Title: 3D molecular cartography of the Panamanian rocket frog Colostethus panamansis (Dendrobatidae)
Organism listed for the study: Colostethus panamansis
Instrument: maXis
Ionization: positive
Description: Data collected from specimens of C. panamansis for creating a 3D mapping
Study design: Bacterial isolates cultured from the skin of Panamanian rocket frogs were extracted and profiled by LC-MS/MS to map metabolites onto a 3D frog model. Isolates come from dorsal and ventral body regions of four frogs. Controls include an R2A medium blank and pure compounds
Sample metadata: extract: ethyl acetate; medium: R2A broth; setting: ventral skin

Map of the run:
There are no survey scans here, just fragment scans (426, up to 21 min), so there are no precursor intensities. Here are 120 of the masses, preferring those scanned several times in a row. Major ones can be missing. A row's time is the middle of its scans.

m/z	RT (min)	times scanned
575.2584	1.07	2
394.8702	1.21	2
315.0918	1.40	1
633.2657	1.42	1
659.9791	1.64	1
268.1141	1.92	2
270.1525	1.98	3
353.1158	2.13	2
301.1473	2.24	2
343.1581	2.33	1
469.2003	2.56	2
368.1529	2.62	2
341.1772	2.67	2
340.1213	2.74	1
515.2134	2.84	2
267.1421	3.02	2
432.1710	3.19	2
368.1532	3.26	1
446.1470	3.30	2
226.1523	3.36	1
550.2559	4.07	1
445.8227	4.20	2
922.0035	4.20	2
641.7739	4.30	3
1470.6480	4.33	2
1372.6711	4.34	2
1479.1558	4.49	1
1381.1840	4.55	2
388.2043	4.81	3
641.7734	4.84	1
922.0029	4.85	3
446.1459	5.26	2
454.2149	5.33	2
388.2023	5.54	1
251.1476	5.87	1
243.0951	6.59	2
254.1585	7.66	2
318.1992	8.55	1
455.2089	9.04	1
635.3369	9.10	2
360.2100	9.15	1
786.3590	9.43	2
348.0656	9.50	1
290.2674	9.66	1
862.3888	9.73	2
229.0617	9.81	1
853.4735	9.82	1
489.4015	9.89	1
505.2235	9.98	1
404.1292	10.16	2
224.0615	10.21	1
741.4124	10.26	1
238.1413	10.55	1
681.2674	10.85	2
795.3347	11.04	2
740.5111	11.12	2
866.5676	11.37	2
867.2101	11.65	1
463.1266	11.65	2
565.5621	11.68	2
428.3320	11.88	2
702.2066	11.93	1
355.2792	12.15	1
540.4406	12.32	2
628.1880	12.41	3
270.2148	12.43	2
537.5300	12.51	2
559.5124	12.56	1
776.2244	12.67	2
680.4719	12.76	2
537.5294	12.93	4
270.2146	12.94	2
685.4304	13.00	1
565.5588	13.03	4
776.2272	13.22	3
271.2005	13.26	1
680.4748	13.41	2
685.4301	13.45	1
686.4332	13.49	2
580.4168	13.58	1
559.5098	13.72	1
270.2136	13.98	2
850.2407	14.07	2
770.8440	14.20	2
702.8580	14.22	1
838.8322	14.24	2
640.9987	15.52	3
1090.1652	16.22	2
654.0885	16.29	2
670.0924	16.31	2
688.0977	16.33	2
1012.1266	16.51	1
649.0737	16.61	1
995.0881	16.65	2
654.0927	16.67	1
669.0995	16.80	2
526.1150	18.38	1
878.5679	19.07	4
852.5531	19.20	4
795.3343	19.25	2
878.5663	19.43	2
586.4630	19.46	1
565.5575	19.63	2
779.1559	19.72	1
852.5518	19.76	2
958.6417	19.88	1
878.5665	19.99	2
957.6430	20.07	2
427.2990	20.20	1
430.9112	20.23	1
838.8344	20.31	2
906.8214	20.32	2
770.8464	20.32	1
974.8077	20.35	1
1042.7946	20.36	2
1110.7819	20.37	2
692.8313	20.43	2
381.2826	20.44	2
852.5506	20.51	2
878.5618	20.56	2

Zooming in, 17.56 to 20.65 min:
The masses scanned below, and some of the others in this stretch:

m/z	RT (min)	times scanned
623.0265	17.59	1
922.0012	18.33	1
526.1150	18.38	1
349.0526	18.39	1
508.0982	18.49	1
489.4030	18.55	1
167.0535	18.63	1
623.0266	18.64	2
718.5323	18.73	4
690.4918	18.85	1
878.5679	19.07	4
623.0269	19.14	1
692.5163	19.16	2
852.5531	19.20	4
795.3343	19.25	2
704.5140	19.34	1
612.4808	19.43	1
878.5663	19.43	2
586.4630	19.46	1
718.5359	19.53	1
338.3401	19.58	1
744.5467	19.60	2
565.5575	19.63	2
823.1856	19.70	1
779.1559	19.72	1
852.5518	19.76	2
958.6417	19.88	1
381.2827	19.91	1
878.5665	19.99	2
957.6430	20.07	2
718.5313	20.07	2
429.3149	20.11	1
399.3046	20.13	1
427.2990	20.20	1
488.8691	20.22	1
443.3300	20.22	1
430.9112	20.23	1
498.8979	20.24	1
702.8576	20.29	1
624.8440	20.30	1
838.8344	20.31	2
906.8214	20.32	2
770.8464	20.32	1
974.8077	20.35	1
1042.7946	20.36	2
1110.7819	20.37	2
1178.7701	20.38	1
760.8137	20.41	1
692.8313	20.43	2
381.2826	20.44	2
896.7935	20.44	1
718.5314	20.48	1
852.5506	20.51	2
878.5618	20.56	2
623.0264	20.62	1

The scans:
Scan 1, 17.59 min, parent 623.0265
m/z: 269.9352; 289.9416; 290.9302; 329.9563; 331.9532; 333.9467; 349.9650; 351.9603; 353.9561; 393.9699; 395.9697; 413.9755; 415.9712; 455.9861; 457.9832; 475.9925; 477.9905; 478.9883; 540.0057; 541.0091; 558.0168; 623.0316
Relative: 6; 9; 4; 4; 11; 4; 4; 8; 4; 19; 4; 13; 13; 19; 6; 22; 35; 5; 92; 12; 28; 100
Likely inorganic or metal-containing ion. Confidence 0.80.

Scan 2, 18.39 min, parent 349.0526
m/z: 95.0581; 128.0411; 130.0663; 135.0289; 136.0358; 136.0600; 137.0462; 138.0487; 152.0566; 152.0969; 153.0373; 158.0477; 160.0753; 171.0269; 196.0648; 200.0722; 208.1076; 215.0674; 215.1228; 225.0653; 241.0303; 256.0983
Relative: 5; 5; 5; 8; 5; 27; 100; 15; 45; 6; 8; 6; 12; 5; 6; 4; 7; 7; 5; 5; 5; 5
Candidate ion formulas, none certain: C12H17N2O6S2+ 0.20.

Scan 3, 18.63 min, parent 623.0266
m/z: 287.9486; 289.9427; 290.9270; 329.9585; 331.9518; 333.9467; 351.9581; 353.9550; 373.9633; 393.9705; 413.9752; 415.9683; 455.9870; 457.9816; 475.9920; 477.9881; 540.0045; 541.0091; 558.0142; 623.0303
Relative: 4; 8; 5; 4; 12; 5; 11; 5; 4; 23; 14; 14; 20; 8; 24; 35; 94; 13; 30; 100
Likely inorganic or metal-containing ion. Confidence 0.80.

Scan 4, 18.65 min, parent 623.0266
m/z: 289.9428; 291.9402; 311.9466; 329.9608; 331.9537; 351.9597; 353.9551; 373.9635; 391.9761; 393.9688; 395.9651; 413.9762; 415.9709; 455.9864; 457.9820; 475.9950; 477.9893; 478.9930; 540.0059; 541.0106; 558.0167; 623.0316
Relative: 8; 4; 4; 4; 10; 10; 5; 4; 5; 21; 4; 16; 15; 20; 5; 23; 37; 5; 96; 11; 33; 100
Likely inorganic or metal-containing ion. Confidence 0.80.

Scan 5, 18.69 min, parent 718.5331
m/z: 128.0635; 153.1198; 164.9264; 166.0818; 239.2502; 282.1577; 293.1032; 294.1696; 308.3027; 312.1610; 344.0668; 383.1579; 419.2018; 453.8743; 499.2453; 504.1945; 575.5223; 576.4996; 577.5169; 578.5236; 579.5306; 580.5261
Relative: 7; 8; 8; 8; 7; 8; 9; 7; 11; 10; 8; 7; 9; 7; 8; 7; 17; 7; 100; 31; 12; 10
C39H77NO8P+; most likely C39H76NO8P as [M+H]+. No structure assigned. Confidence 0.75. Class: Glycerophospholipids.
Peak formulas, by exact mass: 294.1696 C16H24NO4+; 312.1610 C19H22NO3+; 576.4996 C36H66NO4+; 577.5169 C37H69O4+; 578.5236 C33H73NO4P+

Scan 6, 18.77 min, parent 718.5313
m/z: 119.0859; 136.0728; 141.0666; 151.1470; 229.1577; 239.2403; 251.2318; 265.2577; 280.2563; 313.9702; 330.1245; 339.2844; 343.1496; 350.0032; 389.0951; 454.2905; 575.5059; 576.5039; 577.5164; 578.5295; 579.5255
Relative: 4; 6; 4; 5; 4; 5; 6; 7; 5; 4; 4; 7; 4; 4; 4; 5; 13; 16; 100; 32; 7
C39H77NO8P+; most likely C39H76NO8P as [M+H]+. No structure assigned. Confidence 0.75.
Peak formulas, by exact mass: 119.0859 C9H11+; 141.0666 C4H14O3P+; 151.1470 C11H19+; 229.1577 C16H21O+; 454.2905 C21H45NO7P+; 575.5059 C37H67O4+; 577.5164 C37H69O4+; 578.5295 C33H73NO4P+

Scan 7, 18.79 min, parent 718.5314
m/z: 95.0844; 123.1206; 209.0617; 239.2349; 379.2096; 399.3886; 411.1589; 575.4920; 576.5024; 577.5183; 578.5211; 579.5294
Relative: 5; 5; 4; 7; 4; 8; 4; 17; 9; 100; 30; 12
Ion formula probably C39H77NO8P+. Confidence 0.75. Class: Glycerophospholipids.
Peak formulas, by exact mass: 95.0844 C7H11+; 209.0617 C14H9O2+; 239.2349 C16H31O+; 576.5024 C36H66NO4+; 577.5183 C37H69O4+

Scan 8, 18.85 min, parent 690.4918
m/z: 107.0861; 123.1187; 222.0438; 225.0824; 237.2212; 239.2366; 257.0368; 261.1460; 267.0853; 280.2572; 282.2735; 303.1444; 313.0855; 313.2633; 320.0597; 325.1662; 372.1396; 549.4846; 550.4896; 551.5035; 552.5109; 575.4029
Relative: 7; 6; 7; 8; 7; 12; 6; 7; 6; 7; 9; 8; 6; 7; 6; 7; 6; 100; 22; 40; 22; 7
By mass alone: 123.1187 C9H15+, 107.0861 C8H11+. Candidate ion formulas, none certain: C40H68NO8+ 0.27.

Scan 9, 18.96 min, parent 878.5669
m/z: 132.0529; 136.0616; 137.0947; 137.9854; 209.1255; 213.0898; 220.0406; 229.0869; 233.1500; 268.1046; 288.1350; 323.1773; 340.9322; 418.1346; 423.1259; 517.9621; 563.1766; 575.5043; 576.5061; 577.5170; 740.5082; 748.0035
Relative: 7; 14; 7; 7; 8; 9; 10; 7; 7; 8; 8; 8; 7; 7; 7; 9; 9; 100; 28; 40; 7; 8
A weak lead: PI 36:3, C45H81O13P, [M+NH4]+. This scan alone may not settle the call. Confidence 0.65.
Peak formulas, by exact mass: 137.0947 C9H13O+; 229.0869 C14H13O3+; 268.1046 C9H18NO8+; 575.5043 C37H67O4+

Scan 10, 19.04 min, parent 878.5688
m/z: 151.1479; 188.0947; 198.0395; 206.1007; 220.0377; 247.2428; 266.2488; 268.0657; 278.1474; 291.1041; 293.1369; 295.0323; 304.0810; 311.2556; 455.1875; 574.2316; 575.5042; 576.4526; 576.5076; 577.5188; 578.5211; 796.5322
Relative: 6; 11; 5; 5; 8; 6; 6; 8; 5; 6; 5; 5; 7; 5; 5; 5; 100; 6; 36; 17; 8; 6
Ion formula probably C45H85NO13P+. This scan alone may not settle the call. Confidence 0.78.
Peak formulas, by exact mass: 151.1479 C11H19+; 198.0395 C8H8NO5+; 206.1007 C8H16NO5+; 247.2428 C18H31+; 266.2488 C17H32NO+; 268.0657 C8H14NO9+; 293.1369 C16H21O5+; 311.2556 C19H35O3+; 575.5042 C37H67O4+; 577.5188 C37H69O4+; 796.5322 C40H79NO12P+ (C5H6O lost)

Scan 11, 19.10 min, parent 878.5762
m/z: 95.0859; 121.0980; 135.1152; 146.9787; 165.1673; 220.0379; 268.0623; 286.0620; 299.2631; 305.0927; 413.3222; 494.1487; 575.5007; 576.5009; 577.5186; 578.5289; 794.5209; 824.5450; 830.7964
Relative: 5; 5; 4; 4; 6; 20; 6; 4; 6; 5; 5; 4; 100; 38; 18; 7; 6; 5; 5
Ion formula probably C45H85NO13P+. Confidence 0.81. Class: Glycerophospholipids.
Peak formulas, by exact mass: 95.0859 C7H11+; 135.1152 C10H15+; 268.0623 C15H10NO4+; 576.5009 C36H66NO4+; 577.5186 C37H69O4+; 578.5289 C33H73NO4P+; 794.5209 C40H77NO12P+ (C5H8O lost); 824.5450 C45H79NO10P+ (3 H2O lost)

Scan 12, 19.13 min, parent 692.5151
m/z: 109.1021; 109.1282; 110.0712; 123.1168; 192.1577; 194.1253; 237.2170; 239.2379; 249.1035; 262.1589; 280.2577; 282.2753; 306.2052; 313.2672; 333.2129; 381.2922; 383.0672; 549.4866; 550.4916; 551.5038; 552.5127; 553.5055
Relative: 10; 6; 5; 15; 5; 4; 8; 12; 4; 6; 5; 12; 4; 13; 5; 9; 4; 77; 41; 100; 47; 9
C37H75NO8P+; most likely C37H74NO8P as [M+H]+. No structure assigned. This scan alone may not settle the call. Confidence 0.75.
Peak formulas, by exact mass: 109.1021 C8H13+; 123.1168 C9H15+; 192.1577 C9H22NO3+; 239.2379 C16H31O+; 306.2052 C18H28NO3+; 549.4866 C35H65O4+; 550.4916 C31H69NO4P+; 551.5038 C35H67O4+

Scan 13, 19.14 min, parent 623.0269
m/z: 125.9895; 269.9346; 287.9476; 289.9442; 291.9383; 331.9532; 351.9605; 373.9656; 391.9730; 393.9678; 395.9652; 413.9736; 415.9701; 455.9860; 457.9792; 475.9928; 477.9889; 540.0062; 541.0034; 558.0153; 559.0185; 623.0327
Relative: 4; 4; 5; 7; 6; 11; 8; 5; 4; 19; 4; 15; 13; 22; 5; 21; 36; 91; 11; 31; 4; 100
Likely inorganic or metal-containing ion. Confidence 0.80.

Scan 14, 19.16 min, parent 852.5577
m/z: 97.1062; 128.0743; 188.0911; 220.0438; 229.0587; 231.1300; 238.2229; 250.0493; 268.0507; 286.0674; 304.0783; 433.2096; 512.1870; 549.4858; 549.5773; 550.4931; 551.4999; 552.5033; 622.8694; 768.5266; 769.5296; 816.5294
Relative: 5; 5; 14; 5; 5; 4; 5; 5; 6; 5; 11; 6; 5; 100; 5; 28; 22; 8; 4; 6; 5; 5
Ion formula probably C43H83NO13P+. This scan alone may not settle the call. Confidence 0.67.
Peak formulas, by exact mass: 188.0911 C8H14NO4+; 220.0438 C7H10NO7+; 512.1870 C20H35NO12P+; 550.4931 C31H69NO4P+; 816.5294 C43H79NO11P+ (2 H2O lost)

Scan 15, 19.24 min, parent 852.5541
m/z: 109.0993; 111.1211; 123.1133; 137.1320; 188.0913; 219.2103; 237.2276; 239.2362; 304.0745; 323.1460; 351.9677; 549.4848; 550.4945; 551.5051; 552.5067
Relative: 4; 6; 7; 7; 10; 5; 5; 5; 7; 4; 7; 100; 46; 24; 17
Ion formula probably C43H83NO13P+. This scan alone may not settle the call. Confidence 0.69.
Peak formulas, by exact mass: 109.0993 C8H13+; 137.1320 C10H17+; 188.0913 C8H14NO4+; 219.2103 C16H27+; 239.2362 C16H31O+; 550.4945 C31H69NO4P+; 551.5051 C35H67O4+

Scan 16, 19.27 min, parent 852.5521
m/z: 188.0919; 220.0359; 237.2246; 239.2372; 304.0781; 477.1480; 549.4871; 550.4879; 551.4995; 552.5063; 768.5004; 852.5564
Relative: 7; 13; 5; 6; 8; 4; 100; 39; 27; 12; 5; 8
A weak lead: PI 34:2, C43H79O13P, [M+NH4]+. This scan alone may not settle the call. Confidence 0.65.
Peak formulas, by exact mass: 188.0919 C8H14NO4+; 220.0359 C7H11NO5P+; 239.2372 C16H31O+; 549.4871 C35H65O4+; 768.5004 C38H75NO12P+ (C5H8O lost); 852.5564 precursor

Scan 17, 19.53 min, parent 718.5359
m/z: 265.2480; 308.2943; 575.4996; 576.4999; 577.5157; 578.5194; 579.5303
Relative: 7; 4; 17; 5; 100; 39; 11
[M+H]+ of PE 34:1, C39H76NO8P (rule-based lipid annotation).
Peak formulas, by exact mass: 308.2943 C20H38NO+; 576.4999 C36H66NO4+; 577.5157 C37H69O4+

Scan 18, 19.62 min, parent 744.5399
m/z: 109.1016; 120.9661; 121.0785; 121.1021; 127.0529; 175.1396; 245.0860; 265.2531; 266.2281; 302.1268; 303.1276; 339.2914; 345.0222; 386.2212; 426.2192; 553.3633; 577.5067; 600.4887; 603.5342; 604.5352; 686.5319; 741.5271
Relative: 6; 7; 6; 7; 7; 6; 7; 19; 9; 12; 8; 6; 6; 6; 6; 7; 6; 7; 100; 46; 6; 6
By mass alone: 121.1021 C9H13+.

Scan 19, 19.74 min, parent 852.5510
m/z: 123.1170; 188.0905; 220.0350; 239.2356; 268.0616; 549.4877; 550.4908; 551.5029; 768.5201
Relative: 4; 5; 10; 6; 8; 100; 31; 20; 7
A weak lead: PI 34:2, C43H79O13P, [M+NH4]+. This scan alone may not settle the call. Confidence 0.65.
Peak formulas, by exact mass: 123.1170 C9H15+; 188.0905 C8H14NO4+; 220.0350 C7H11NO5P+; 239.2356 C16H31O+; 268.0616 C15H10NO4+; 549.4877 C35H65O4+; 551.5029 C35H67O4+

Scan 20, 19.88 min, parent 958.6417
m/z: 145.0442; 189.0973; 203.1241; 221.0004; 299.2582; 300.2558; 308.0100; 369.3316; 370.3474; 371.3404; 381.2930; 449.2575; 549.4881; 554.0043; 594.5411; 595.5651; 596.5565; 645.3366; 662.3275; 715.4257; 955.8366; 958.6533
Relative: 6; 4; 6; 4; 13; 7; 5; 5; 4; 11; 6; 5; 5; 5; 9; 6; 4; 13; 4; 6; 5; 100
Ion formula probably C51H93NO13P+. Confidence 0.58.
Peak formulas, by exact mass: 221.0004 C10H6O4P+; 299.2582 C18H35O3+; 300.2558 C17H34NO3+; 370.3474 C26H44N+; 549.4881 C35H65O4+; 595.5651 C38H75O4+; 645.3366 C32H54O11P+; 662.3275 C31H53NO12P+

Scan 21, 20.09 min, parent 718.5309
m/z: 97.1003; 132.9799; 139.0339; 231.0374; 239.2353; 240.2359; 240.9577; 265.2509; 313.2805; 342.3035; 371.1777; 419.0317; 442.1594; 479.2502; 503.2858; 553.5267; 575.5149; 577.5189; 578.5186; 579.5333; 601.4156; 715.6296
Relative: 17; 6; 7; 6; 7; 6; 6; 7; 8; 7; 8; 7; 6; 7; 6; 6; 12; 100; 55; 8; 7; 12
Ion formula probably C39H77NO8P+. Confidence 0.58.
Peak formulas, by exact mass: 97.1003 C7H13+; 239.2353 C16H31O+; 265.2509 C18H33O+; 575.5149 C34H72O4P+; 577.5189 C37H69O4+; 601.4156 C33H62O7P+

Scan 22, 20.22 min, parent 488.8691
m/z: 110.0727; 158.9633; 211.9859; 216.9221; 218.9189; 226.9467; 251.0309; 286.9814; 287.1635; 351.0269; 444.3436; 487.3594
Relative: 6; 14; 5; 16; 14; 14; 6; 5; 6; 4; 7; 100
Likely inorganic or metal-containing ion. Confidence 0.80.

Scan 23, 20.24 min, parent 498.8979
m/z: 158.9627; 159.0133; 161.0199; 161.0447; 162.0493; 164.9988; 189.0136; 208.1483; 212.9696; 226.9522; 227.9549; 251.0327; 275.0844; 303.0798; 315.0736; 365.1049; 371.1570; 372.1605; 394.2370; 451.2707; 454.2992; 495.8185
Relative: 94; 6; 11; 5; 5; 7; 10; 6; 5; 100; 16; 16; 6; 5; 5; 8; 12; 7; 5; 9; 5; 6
Likely salt cluster ion. This scan alone may not settle the call. Confidence 0.70.

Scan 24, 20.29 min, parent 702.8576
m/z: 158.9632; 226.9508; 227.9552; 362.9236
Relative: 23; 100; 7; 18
Likely salt cluster ion: C7H14O21P2Na9+. This scan alone may not settle the call. Confidence 0.79.

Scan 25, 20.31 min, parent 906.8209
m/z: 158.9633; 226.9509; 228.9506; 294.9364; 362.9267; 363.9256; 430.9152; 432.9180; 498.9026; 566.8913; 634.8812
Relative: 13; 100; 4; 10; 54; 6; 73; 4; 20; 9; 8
Likely salt cluster ion. Confidence 0.90.

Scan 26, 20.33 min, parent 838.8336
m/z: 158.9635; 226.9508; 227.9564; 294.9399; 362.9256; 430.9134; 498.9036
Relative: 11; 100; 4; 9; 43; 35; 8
Likely salt cluster ion. Confidence 0.76.

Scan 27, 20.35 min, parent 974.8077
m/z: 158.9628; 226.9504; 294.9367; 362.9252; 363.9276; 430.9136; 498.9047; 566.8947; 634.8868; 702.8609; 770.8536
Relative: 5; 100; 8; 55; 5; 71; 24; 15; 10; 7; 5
Likely salt cluster ion. Confidence 0.65.

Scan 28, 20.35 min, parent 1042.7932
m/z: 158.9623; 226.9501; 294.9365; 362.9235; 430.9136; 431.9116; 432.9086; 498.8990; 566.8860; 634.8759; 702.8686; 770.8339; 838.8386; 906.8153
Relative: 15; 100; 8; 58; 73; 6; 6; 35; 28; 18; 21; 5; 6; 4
Likely salt cluster ion: C15H13O28F3Na15+. Confidence 0.95.

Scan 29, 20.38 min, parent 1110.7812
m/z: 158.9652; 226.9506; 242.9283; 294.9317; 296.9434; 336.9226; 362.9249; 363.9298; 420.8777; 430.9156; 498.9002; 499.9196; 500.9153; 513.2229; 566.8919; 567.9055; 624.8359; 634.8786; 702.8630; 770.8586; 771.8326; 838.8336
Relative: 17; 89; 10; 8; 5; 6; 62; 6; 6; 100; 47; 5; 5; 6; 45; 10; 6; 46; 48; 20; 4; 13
Likely salt cluster ion. Confidence 0.93.

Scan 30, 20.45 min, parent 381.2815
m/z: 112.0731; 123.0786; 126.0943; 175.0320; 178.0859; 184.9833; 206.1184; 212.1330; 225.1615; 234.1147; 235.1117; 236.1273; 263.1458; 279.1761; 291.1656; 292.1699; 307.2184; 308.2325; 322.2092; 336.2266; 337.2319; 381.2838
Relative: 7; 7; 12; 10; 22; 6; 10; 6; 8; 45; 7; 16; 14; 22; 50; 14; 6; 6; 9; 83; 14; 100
Ion formula probably C20H37N4O3+. This scan alone may not settle the call.

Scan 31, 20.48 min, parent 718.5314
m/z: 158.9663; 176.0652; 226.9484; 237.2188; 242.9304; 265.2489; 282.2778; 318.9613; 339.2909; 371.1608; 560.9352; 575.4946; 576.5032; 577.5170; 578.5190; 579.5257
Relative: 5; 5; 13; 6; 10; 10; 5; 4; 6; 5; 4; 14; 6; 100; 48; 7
Ion formula C39H77NO8P+; adduct and structure open. Confidence 1.00. Class: Glycerophospholipids.
Peak formulas, by exact mass: 237.2188 C16H29O+; 282.2778 C18H36NO+; 339.2909 C21H39O3+; 577.5170 C37H69O4+

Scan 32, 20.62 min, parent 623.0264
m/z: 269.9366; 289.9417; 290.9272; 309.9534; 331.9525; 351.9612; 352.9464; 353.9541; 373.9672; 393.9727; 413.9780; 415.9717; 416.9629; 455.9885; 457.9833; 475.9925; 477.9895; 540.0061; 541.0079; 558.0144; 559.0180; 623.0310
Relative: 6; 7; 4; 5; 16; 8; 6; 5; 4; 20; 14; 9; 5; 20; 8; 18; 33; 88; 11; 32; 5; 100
Likely inorganic or metal-containing ion. Confidence 0.80.

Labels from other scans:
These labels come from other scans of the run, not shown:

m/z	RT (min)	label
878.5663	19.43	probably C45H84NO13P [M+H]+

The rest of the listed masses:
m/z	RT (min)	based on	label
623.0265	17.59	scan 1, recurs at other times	probably an inorganic or metal-containing ion (perhaps background, or a peak's tail)
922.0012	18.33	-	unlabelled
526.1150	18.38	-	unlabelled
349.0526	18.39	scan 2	unlabelled
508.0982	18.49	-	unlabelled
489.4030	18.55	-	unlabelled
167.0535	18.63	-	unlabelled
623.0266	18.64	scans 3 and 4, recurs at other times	probably an inorganic or metal-containing ion (perhaps background, or a peak's tail)
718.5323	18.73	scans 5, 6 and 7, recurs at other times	probably C39H76NO8P [M+H]+ (perhaps background, or a peak's tail)
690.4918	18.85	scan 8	unlabelled
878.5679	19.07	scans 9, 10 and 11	tentatively PI 36:3, C45H81O13P [M+NH4]+
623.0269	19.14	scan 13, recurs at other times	probably an inorganic or metal-containing ion (perhaps background, or a peak's tail)
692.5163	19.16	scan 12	probably C37H74NO8P [M+H]+
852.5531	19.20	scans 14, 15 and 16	tentatively PI 34:2, C43H79O13P [M+NH4]+
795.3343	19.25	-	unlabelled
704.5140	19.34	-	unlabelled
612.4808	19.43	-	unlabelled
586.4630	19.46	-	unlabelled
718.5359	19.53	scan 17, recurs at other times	PE 34:1, C39H76NO8P [M+H]+ (perhaps background, or a peak's tail)
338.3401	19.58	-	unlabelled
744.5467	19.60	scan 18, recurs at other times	unlabelled (perhaps background, or a peak's tail)
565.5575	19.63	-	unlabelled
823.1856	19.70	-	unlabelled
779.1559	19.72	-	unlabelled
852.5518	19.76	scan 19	tentatively PI 34:2, C43H79O13P [M+NH4]+
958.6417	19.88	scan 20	tentatively C51H93NO13P+
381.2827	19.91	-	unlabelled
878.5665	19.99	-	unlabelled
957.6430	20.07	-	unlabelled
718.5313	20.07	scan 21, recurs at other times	tentatively C39H77NO8P+ (perhaps background, or a peak's tail)
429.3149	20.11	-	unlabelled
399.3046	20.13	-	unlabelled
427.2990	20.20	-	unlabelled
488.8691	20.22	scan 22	probably an inorganic or metal-containing ion
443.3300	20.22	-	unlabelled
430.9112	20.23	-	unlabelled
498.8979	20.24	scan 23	probably a salt cluster ion
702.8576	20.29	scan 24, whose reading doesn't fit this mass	unlabelled
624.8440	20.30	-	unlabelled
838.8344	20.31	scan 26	probably a salt cluster ion
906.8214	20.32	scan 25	probably a salt cluster ion
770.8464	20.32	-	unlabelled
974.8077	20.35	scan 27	probably a salt cluster ion
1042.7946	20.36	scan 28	probably a salt cluster ion
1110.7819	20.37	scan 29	probably a salt cluster ion
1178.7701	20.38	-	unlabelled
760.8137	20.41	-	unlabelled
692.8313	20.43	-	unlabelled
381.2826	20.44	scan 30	tentatively C20H37N4O3+
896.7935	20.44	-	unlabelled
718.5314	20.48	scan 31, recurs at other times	C39H77NO8P+ (perhaps background, or a peak's tail)
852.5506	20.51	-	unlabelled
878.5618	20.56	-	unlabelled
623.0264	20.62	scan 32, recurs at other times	probably an inorganic or metal-containing ion (perhaps background, or a peak's tail)